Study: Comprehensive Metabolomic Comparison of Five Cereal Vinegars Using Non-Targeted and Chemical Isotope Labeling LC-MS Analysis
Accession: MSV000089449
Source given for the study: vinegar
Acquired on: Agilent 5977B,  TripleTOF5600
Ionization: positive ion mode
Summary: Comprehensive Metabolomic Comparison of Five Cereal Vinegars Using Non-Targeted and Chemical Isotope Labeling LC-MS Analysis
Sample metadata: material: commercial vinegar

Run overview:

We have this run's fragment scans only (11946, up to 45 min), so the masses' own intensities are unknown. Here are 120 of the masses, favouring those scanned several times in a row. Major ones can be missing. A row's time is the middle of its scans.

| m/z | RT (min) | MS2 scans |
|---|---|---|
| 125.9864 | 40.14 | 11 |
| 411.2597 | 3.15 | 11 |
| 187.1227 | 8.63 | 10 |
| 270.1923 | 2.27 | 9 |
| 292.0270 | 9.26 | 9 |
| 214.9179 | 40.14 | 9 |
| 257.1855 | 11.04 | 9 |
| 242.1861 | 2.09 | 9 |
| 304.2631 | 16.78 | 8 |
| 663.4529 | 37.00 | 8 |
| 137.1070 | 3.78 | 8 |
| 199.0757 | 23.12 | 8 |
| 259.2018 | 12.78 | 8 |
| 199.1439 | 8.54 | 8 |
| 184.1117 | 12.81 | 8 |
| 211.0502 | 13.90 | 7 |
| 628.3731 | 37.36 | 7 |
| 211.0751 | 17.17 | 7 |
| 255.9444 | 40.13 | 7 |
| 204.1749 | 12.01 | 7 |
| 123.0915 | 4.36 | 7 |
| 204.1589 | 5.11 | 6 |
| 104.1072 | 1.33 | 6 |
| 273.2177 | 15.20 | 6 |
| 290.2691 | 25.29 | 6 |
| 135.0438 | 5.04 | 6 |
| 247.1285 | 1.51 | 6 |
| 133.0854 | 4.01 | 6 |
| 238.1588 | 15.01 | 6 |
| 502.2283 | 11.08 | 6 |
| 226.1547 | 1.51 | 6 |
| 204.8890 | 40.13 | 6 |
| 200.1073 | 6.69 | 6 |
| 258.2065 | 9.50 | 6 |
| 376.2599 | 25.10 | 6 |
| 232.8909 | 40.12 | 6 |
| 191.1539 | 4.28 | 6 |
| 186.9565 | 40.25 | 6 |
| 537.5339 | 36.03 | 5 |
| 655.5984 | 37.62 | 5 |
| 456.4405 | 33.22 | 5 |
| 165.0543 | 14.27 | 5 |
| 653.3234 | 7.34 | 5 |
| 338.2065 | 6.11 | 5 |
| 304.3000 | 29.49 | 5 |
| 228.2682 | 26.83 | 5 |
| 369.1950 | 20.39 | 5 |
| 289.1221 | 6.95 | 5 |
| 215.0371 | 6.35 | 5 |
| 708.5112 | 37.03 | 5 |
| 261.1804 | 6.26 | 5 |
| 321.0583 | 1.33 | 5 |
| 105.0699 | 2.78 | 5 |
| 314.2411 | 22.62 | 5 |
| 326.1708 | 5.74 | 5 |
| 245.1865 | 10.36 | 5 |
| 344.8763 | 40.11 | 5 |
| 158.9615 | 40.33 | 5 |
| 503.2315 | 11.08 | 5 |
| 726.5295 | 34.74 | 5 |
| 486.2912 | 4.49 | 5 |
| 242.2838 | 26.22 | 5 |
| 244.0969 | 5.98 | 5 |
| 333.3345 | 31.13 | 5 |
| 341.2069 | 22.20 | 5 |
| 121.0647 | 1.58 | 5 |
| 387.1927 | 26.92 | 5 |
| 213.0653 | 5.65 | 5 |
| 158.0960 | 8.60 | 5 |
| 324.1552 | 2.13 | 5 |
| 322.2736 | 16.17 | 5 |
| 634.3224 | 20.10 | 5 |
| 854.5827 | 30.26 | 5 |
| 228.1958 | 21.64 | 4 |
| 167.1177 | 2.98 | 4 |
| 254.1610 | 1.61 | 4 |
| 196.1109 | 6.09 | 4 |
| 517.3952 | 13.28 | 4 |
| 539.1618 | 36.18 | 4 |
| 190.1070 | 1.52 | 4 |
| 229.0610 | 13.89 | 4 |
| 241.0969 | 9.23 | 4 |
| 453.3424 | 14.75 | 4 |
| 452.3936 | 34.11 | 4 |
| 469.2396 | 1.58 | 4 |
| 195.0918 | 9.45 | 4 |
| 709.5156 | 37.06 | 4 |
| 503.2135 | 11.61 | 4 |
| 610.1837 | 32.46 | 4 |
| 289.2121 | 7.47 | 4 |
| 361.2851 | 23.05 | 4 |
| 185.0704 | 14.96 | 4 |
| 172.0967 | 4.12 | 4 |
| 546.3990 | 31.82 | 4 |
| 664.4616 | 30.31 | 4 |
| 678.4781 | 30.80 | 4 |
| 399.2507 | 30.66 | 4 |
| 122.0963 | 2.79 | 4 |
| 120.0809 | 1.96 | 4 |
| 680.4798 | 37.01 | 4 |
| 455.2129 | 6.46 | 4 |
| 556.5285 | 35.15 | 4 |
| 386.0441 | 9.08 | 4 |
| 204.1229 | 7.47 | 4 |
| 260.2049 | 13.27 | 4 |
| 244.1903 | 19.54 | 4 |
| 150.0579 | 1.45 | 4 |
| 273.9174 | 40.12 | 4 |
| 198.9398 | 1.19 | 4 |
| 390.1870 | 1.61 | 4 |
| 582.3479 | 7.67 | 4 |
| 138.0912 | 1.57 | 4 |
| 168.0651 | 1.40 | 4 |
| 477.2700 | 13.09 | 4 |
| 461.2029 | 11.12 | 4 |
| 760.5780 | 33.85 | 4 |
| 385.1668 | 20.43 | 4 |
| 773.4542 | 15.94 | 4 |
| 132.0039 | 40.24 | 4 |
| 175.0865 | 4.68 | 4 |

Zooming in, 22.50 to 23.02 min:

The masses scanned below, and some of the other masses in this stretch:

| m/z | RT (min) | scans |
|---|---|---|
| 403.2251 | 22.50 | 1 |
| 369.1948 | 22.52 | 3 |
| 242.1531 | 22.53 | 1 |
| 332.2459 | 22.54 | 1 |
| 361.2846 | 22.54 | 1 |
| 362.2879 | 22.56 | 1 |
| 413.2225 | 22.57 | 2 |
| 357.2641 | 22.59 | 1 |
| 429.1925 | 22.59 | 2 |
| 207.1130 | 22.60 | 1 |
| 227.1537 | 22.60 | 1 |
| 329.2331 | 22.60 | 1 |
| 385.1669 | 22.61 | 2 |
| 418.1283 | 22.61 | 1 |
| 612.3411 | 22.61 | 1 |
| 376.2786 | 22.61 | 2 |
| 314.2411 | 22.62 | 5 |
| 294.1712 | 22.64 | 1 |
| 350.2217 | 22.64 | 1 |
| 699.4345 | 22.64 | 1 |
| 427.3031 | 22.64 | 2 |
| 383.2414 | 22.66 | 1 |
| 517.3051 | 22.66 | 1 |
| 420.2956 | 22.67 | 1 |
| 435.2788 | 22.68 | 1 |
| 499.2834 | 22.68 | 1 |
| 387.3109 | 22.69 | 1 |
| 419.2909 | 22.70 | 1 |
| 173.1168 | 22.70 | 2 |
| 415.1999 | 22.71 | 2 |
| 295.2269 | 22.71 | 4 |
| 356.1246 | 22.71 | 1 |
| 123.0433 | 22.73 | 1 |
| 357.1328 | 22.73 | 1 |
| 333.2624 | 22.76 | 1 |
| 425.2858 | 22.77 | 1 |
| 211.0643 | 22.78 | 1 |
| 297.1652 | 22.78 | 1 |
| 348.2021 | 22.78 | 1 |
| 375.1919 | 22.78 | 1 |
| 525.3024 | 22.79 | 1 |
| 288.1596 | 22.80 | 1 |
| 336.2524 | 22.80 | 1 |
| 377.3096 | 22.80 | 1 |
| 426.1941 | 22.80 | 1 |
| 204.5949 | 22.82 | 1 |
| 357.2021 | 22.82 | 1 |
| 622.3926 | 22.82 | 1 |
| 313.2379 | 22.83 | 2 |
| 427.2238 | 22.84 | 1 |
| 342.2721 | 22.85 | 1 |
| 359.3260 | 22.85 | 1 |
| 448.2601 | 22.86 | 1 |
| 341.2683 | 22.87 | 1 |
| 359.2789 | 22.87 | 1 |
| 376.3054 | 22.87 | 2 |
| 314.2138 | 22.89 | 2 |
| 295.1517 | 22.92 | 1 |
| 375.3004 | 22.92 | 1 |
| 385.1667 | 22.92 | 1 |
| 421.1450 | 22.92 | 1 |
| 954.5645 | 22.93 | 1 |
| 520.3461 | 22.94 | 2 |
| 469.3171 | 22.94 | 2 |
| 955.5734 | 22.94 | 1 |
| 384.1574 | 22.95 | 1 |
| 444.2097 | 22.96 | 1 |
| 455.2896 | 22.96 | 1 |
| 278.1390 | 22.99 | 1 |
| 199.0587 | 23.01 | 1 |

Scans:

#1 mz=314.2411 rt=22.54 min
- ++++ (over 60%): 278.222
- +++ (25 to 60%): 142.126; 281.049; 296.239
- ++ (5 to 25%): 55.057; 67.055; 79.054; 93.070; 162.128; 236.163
Losses from the precursor: 2 H2O to 278.222. Small ions: 93.070 C7H9+, 67.055 C5H7+. Formula: undetermined. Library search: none.

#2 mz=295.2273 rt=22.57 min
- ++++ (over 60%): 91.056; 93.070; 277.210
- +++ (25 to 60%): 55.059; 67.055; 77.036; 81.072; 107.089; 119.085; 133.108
Small ions: 93.070 C7H9+, 67.055 C5H7+. Formula: undetermined. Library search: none.

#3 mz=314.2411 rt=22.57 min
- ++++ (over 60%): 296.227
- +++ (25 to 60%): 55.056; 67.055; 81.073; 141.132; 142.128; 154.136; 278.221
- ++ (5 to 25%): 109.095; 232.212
Losses from the precursor: 2 H2O to 278.221. Small ions: 67.055 C5H7+. Formula: undetermined. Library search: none.

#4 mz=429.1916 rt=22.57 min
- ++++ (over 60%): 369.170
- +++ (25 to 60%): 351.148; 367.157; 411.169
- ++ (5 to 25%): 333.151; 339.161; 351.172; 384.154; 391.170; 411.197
Losses from the precursor: C2H4O2 to 369.170, C6H6 to 351.148. Formula: undetermined. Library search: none.

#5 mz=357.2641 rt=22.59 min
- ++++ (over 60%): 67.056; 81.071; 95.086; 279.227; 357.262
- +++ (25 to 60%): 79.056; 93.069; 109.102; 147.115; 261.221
C20H37O5+; most likely C20H36O5 as [M+H]+. No structure assigned.

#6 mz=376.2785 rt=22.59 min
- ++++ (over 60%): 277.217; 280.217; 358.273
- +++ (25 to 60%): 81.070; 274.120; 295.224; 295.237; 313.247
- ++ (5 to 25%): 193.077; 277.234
Small ions: 81.070 C6H9+. Candidate ion formulas, none certain: C18H38N3O5+ 0.12. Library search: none.

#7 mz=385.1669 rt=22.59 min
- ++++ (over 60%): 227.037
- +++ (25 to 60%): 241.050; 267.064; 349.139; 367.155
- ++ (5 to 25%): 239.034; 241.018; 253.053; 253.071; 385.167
Candidate ion formulas, none certain: C20H22FN4O3+ 0.27. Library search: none.

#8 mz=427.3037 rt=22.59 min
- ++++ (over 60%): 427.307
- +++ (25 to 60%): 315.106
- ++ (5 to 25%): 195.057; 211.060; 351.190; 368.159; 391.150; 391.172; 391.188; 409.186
Ion formula probably C22H44NaO6+. This scan alone may not settle the call.

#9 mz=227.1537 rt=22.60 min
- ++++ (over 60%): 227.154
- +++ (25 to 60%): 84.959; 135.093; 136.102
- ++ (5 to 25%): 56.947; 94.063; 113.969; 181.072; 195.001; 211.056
C15H19N2+; most likely C15H18N2 as [M+H]+. No structure assigned. Some main peaks are unassigned, so the spectrum may be mixed.

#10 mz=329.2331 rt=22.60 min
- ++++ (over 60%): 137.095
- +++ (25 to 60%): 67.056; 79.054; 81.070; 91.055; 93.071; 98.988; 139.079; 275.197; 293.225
Ion formula probably C18H33O5+.

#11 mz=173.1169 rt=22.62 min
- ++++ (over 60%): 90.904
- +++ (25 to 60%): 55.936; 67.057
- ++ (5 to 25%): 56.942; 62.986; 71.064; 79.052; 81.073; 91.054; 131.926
Ion formula probably C9H17O3+. This scan alone may not settle the call. Some main peaks are unassigned, so the spectrum may be mixed.

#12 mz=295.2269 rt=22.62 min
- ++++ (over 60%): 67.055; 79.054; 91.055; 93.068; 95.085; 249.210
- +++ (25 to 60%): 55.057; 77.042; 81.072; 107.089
Composition C18H31O3+; not identified further. Some main peaks are unassigned, so the spectrum may be mixed.

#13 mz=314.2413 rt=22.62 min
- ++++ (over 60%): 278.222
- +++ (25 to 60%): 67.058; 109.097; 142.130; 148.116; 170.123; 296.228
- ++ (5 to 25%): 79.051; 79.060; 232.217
Losses from the precursor: 2 H2O to 278.222. Formula: undetermined. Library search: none.

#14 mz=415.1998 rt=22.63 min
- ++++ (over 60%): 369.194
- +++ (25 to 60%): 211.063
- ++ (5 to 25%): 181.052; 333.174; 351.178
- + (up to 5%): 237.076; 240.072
Losses from the precursor: CH2O2 to 369.194. Candidate ion formulas, none certain: C18H31N4O5S+ 0.10. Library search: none.

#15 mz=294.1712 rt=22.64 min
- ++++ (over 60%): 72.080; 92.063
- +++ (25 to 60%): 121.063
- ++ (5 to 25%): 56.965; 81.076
Small ions: 72.080 C4H10N+. Formula: undetermined. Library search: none.

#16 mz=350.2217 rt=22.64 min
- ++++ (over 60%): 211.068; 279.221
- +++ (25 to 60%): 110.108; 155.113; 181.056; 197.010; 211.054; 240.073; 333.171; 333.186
Formula: undetermined. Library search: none.

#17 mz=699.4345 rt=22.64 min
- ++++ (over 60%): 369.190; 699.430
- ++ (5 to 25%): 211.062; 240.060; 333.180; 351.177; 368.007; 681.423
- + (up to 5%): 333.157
Candidate ion formulas, none certain: C36H64N2O9P+ 0.10. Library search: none.

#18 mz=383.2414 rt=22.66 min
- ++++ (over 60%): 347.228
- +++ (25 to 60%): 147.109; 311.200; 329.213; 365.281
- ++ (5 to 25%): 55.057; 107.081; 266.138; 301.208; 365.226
C21H35O6+; most likely C21H34O6 as [M+H]+. No structure assigned.

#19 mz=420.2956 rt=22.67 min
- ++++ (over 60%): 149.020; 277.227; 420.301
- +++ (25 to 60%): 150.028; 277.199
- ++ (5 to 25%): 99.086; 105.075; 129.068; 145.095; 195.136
Ion formula probably C24H39N2O4+. What was isolated is the M+1 isotope of that ion.

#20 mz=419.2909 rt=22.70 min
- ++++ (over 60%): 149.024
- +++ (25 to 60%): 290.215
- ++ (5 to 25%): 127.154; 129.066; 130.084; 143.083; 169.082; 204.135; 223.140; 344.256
Ion formula probably C24H39N2O4+. This scan alone may not settle the call. Estimated probability 0.77.
Peak assignments:
149.024 = C8H5O3+
129.066 = C5H9N2O2+
Candidates for C24H38N2O4 [M+H]+, with the chance of each:
2-[[4-[(tetradecanoylamino)methyl]benzoyl]amino]acetic acid, CCCCCCCCCCCCCC(=O)NCc1ccc(C(=O)NCC(=O)O)cc1: 0.28
other: 0.72

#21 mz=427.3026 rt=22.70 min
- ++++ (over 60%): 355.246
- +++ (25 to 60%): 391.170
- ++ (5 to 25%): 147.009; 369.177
Ion formula probably C22H44NaO6+. Estimated probability 0.87.
Peak assignments:
355.246 = C18H36NaO5+ (C4H8O lost)
Candidates for C22H44O6 [M+Na]+, with the chance of each:
9,9-bis(tert-butylperoxy)tetradecanoic acid, CCCCCC(CCCCCCCC(=O)O)(OOC(C)(C)C)OOC(C)(C)C: 0.09
6,13-bis(tert-butylperoxy)-4-methyltridecanoic acid, CC(CCC(=O)O)CC(CCCCCCCOOC(C)(C)C)OOC(C)(C)C: 0.03
other: 0.88

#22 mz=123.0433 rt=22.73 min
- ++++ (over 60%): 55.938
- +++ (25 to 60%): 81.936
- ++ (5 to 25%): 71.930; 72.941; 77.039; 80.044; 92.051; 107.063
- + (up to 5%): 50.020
Ion formula probably C7H7O2+. The call may need more than this one scan. Some main peaks are unassigned, so the spectrum may be mixed.

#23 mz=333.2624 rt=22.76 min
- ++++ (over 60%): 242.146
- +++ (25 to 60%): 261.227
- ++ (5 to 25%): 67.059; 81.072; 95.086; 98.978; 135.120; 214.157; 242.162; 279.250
Ion formula probably C18H37O5+. This scan alone may not settle the call. Some main peaks are unassigned, so the spectrum may be mixed.

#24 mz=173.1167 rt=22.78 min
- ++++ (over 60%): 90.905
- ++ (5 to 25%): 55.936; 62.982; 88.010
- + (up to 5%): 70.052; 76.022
Ion formula probably C9H17O3+. This scan alone may not settle the call. Some main peaks are unassigned, so the spectrum may be mixed.

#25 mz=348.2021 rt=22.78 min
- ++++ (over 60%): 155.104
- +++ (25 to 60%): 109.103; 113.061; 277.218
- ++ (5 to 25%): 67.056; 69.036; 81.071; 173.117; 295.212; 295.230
Ion formula probably C16H30NO7+. This scan alone may not settle the call. Some main peaks are unassigned, so the spectrum may be mixed.

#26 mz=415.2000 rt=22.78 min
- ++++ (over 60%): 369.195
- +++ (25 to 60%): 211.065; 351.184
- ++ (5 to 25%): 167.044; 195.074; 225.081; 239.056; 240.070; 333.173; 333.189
Losses from the precursor: CH2O2 to 369.195, CH2O2 + H2O to 351.184. Candidate ion formulas, none certain: C18H31N4O5S+ 0.11. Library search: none.

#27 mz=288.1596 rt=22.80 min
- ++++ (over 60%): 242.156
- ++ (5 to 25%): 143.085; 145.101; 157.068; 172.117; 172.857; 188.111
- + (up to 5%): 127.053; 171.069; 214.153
Losses from the precursor: CH2O2 to 242.156. Candidate ion formulas, none certain: C17H22NO3+ 0.86. Top candidate: [M+H]+ of C17H21NO3. Under C17H22NO3+: fragments: 242.156 C16H20NO+, 145.101 C11H13+. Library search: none.

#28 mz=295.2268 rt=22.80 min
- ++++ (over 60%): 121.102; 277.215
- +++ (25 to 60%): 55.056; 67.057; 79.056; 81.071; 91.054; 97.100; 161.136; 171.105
Small ions: 121.102 C9H13+, 91.054 C7H7+, 81.071 C6H9+. Formula: undetermined. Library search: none.

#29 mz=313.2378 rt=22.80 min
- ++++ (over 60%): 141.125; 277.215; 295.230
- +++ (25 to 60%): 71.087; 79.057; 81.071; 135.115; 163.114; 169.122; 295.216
Ion formula probably C18H33O4+. This scan alone may not settle the call.

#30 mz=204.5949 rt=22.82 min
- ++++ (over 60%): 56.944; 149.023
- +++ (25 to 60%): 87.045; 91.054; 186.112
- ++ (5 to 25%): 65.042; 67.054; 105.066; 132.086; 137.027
Formula: undetermined. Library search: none.

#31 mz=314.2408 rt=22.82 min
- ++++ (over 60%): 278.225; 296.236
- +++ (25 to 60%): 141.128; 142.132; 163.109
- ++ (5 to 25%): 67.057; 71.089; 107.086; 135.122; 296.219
Small ions: 107.086 C8H11+. Formula: undetermined. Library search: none.

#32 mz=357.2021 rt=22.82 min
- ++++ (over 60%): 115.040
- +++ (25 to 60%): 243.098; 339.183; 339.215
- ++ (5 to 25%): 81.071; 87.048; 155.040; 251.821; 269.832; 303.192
Small ions: 115.040 C5H7O3+, 81.071 C6H9+. Formula: undetermined. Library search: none.

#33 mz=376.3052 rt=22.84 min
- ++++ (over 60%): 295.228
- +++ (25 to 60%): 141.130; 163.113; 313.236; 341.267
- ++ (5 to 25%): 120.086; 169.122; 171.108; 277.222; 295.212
Ion formula probably C20H42NO5+.

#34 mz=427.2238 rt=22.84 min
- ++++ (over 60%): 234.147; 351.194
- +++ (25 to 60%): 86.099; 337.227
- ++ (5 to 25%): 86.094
Candidate ion formulas, none certain: C24H31N2O5+ 0.08. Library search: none.

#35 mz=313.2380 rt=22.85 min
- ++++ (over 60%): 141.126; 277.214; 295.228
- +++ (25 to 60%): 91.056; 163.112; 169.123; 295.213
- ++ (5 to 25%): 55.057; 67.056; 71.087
Composition C18H33O4+; not identified further. This scan alone may not settle the call.

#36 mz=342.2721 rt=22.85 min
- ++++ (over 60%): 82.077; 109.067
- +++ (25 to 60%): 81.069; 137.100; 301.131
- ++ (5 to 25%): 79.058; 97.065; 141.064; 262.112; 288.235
Ion formula probably C20H37O4+. What was isolated is the M+1 isotope of that ion.

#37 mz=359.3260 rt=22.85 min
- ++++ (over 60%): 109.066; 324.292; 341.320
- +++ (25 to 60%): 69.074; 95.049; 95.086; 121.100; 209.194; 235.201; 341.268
Composition C20H43N2O3+; not identified further. This scan alone may not settle the call.

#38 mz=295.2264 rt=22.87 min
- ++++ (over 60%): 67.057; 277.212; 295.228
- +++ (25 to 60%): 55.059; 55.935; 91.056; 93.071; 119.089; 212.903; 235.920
Composition C18H31O3+; not identified further.

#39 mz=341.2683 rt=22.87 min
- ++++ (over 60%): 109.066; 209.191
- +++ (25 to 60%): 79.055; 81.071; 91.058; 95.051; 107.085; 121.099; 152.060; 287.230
Composition C20H37O4+; not identified further.

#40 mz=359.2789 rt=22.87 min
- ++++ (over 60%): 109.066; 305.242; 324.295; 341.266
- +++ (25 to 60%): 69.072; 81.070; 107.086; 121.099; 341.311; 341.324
Composition C20H39O5+; not identified further.

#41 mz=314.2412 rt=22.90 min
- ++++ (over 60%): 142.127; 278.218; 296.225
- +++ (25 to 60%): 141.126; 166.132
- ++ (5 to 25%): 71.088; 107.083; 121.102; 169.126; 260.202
Ion formula probably C18H33O4+. What was isolated is the M+1 isotope of that ion.

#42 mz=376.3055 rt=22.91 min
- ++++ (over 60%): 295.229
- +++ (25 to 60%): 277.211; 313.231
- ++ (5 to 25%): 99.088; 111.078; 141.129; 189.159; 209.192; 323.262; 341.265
Ion formula probably C20H42NO5+. Another ion of the same compound would help confirm this. Estimated probability 0.81.
Peak assignments:
295.229 = C18H31O3+

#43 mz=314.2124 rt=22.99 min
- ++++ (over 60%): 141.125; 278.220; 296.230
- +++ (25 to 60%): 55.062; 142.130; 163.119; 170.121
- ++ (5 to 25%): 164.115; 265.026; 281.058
Formula: undetermined. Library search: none.

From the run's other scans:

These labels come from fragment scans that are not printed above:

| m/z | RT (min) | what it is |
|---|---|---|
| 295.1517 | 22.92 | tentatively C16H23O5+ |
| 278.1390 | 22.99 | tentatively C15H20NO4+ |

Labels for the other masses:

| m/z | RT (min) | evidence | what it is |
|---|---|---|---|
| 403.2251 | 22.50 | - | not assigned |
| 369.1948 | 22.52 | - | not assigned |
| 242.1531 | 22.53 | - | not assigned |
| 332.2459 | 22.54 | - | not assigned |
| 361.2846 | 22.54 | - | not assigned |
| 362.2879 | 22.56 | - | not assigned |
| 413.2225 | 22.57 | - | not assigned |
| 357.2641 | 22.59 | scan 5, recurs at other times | probably C20H36O5 [M+H]+ (perhaps background, or a peak's tail) |
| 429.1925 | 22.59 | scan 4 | not assigned |
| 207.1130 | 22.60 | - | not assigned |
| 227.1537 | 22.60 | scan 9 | probably C15H18N2 [M+H]+ (the spectrum may be mixed) |
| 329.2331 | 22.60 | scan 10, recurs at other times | tentatively C18H33O5+ (perhaps background, or a peak's tail) |
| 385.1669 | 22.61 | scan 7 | not assigned |
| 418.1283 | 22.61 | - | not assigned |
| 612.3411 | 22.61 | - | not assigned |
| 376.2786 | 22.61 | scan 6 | not assigned |
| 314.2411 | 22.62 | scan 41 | perhaps an isotope peak of C18H33O4+ |
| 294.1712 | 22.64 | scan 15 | not assigned |
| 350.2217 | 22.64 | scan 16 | not assigned |
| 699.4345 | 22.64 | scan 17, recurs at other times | not assigned (perhaps background, or a peak's tail) |
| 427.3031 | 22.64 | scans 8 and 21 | tentatively C22H44NaO6+ |
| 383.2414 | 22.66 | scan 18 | probably C21H34O6 [M+H]+ |
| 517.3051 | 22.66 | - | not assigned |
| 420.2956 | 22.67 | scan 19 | perhaps an isotope peak of C24H39N2O4+ |
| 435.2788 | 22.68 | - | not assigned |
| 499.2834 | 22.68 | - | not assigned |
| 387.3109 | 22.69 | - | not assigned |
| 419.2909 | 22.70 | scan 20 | tentatively C24H39N2O4+ |
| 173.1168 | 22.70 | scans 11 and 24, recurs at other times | tentatively C9H17O3+ (the spectrum may be mixed) (perhaps background, or a peak's tail) |
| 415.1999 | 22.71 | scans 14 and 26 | not assigned |
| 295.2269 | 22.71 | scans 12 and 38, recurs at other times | probably C18H31O3+ (the spectrum may be mixed) (perhaps background, or a peak's tail) |
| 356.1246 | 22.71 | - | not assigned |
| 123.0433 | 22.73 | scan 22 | tentatively C7H7O2+ (the spectrum may be mixed) |
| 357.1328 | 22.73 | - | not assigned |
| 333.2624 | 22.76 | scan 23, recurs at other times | tentatively C18H37O5+ (the spectrum may be mixed) (perhaps background, or a peak's tail) |
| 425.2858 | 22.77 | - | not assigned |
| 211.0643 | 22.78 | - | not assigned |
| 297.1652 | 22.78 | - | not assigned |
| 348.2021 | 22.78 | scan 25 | tentatively C16H30NO7+ (the spectrum may be mixed) |
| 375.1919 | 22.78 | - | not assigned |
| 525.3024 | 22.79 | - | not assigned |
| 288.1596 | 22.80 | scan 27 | not assigned |
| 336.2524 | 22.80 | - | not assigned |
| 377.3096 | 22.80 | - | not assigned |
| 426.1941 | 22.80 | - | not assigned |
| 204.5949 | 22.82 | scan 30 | not assigned |
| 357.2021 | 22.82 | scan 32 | not assigned |
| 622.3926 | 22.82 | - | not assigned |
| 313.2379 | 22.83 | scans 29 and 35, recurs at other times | tentatively C18H33O4+ (perhaps background, or a peak's tail) |
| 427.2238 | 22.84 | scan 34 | not assigned |
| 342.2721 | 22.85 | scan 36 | perhaps an isotope peak of C20H37O4+ |
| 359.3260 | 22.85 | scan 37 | probably C20H43N2O3+ |
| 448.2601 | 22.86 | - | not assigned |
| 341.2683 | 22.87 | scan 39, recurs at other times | probably C20H37O4+ (perhaps background, or a peak's tail) |
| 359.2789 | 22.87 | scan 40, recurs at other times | probably C20H39O5+ (perhaps background, or a peak's tail) |
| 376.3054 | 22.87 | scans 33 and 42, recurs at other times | tentatively C20H42NO5+ (perhaps background, or a peak's tail) |
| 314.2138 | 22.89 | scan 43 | not assigned |
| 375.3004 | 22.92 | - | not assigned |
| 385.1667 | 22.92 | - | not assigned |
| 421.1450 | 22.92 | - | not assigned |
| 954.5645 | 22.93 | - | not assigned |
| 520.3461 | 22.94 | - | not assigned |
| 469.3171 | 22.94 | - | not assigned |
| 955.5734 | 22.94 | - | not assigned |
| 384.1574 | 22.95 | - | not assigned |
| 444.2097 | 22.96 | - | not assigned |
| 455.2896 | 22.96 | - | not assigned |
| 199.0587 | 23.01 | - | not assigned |